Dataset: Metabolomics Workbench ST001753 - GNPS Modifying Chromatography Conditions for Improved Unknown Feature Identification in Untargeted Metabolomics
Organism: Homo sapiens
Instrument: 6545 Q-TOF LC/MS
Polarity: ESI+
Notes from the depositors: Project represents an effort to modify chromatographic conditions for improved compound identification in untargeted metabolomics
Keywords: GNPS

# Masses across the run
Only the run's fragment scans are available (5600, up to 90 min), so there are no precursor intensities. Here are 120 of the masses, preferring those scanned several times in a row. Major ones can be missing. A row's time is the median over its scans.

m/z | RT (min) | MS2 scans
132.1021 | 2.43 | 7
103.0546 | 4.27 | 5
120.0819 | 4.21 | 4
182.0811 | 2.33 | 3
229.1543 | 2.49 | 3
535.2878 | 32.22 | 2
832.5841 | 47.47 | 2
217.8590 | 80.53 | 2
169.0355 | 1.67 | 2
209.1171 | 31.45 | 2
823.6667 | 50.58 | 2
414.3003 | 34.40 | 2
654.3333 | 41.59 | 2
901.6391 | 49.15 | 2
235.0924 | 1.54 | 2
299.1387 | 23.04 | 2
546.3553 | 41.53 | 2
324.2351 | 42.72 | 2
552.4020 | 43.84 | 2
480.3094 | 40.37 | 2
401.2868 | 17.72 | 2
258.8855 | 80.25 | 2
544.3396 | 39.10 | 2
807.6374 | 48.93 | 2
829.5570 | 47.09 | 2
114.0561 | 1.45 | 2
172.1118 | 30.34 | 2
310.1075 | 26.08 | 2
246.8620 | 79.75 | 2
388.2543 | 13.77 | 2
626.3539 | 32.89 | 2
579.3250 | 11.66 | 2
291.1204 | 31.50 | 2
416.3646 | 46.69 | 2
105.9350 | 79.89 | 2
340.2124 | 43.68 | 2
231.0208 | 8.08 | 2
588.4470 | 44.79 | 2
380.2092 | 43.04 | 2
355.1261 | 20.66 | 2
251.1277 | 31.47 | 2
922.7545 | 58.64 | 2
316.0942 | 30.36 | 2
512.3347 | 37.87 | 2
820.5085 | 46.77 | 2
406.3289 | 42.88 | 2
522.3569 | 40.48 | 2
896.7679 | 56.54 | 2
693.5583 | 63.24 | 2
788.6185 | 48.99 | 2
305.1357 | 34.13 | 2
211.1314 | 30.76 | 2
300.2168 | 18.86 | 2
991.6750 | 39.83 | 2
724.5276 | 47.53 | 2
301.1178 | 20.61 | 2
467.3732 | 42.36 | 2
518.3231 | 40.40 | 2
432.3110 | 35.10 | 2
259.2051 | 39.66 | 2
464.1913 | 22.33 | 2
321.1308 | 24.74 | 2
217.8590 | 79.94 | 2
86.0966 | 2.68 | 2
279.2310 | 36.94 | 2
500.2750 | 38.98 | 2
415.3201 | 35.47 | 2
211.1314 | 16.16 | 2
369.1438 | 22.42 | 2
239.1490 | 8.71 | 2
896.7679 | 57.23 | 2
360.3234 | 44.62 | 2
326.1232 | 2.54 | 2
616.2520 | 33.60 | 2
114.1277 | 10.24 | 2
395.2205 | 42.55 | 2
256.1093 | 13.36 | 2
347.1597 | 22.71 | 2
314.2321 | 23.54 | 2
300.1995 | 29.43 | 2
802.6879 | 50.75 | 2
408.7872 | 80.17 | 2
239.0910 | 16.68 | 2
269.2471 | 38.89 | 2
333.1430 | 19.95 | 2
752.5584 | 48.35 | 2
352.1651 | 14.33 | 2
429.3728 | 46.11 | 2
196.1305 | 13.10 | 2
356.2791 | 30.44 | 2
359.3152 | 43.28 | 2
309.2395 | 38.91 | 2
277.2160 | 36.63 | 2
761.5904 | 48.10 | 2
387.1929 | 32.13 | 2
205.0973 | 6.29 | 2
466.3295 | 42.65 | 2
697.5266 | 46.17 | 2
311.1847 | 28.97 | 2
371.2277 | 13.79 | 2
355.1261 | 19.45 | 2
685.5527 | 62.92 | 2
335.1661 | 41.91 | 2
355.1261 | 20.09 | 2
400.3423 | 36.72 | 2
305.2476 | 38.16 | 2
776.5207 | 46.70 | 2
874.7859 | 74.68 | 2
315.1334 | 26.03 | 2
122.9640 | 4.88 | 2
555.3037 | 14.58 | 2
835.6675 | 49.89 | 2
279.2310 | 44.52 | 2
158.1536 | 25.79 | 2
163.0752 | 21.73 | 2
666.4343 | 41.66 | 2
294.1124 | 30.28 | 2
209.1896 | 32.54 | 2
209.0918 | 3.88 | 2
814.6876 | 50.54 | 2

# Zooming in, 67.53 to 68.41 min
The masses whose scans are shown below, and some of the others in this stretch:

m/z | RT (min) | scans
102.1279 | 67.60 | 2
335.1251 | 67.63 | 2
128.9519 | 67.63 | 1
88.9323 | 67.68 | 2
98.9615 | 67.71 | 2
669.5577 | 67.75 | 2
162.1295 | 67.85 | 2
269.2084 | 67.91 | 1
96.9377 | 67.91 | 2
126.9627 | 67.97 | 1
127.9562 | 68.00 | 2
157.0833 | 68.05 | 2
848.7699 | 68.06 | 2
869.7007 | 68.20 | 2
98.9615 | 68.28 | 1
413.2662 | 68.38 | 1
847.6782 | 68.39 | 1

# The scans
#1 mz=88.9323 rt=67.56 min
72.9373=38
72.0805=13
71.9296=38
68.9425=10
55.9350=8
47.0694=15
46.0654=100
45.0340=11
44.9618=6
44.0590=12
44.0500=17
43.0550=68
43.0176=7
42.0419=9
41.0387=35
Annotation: Probably not a sample metabolite as such: iron adduct ion, FeHO2+.

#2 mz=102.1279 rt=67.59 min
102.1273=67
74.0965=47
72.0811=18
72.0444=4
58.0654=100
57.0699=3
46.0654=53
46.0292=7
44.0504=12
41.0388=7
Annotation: Tentatively Triethylamine, CCN(CC)CC or a related isomer (C6H15N, [M+H]+). Class: Organonitrogen compounds.
Peaks: 41.0388: C3H5+; 44.0504: C2H6N+ (C4H10 lost); 46.0654: C2H8N+ (C4H8 lost); 58.0654: C3H8N+ (C3H8 lost); 72.0811: C4H10N+ (C2H6 lost); 74.0965: C4H12N+ (C2H4 lost); 102.1273: C6H16N+ precursor
Ranked candidates for C6H15N [M+H]+: 0.47 Triethylamine, CCN(CC)CC; 0.53 none of these

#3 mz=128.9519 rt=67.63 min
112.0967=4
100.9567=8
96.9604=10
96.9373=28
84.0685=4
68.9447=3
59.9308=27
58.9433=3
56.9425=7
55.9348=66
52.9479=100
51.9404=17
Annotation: Reads as inorganic or metal-containing ion.

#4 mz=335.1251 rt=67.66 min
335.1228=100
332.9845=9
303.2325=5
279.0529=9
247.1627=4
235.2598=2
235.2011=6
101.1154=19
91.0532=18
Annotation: Tentative composition C19H20NaO4+.

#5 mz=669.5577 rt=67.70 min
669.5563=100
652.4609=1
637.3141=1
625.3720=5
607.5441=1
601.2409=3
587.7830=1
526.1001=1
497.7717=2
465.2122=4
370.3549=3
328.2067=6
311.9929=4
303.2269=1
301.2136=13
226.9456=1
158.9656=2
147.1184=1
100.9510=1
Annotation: Tentative composition C45H74NaO2+. This scan alone may not settle the call.

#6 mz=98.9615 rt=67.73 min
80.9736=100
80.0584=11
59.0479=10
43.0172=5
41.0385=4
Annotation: Reads as inorganic or metal-containing ion.

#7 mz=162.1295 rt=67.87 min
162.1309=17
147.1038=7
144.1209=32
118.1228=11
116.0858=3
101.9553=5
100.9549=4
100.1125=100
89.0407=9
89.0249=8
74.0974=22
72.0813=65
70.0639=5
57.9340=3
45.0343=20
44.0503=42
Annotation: Small ions: 100.1125 C6H14N+, 44.0503 C2H6N+. Formula: undetermined. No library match.

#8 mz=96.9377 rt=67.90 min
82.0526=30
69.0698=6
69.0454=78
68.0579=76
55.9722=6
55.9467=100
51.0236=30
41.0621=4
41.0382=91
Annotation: Reads as inorganic or metal-containing ion. This scan alone may not settle the call.

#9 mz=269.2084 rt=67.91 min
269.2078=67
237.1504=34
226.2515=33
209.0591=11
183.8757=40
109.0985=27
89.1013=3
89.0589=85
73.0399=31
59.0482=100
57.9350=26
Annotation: Small ions: 89.0589 C4H9O2+, 59.0482 C3H7O+. Possible markers: 89.0589 (polyethylene glycol unit). Formula: undetermined. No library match.

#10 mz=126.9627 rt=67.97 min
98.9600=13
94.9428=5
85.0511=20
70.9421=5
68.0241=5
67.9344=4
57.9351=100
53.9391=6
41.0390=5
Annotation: Reads as inorganic or metal-containing ion.

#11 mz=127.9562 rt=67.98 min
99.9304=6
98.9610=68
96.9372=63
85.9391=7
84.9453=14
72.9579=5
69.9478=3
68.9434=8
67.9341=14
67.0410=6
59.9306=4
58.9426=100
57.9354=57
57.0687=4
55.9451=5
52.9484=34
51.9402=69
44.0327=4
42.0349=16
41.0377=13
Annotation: Reads as inorganic or metal-containing ion.

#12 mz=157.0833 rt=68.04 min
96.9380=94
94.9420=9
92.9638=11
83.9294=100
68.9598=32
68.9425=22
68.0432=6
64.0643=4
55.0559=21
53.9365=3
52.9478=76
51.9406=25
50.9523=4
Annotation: Reads as inorganic or metal-containing ion.

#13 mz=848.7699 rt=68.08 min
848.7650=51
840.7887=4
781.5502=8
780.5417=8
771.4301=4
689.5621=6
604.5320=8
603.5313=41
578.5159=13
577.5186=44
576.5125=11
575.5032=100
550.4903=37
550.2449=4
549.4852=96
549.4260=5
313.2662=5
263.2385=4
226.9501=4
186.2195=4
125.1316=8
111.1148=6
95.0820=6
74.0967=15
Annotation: Ion formula C53H102NO6+; adduct and structure open. Class: Glycerolipids.
Peaks: 125.1316: C9H17+; 263.2385: C18H31O+; 549.4852: C35H65O4+; 575.5032: C37H67O4+; 577.5186: C37H69O4+; 578.5159: C36H68NO4+; 603.5313: C39H71O4+; 848.7650: C53H102NO6+ precursor

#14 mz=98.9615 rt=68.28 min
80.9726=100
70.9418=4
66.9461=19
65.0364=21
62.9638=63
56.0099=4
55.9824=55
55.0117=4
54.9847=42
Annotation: Reads as inorganic or metal-containing ion.

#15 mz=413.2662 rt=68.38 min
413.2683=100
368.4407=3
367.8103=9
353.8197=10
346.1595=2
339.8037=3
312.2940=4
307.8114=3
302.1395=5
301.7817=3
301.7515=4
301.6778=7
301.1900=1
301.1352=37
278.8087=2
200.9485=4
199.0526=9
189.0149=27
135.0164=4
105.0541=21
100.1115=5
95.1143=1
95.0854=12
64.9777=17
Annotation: Tentative composition C24H38NaO4+.

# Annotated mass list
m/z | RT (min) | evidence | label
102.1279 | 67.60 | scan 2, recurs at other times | tentatively Triethylamine or an isomer, C6H15N [M+H]+, usually a lab contaminant (perhaps background, or a peak's tail)
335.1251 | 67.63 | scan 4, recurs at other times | tentatively C19H20NaO4+ (perhaps background, or a peak's tail)
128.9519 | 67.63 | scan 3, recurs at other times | probably an inorganic or metal-containing ion (perhaps background, or a peak's tail)
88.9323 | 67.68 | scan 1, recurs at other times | probably an iron adduct ion (perhaps background, or a peak's tail)
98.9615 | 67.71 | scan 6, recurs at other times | probably an inorganic or metal-containing ion (perhaps background, or a peak's tail)
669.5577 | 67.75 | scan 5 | tentatively C45H74NaO2+
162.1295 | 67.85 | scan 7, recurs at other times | unlabelled (perhaps background, or a peak's tail)
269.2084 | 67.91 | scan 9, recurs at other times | unlabelled (perhaps background, or a peak's tail)
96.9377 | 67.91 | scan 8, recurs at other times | probably an inorganic or metal-containing ion (perhaps background, or a peak's tail)
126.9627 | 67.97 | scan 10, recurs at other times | probably an inorganic or metal-containing ion (perhaps background, or a peak's tail)
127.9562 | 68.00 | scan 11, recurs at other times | probably an inorganic or metal-containing ion (perhaps background, or a peak's tail)
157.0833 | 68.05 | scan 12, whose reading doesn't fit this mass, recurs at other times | unlabelled (perhaps background, or a peak's tail)
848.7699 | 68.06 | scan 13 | C53H102NO6+
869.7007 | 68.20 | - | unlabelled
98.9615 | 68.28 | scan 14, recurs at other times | probably an inorganic or metal-containing ion (perhaps background, or a peak's tail)
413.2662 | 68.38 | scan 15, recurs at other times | tentatively C24H38NaO4+ (perhaps background, or a peak's tail)
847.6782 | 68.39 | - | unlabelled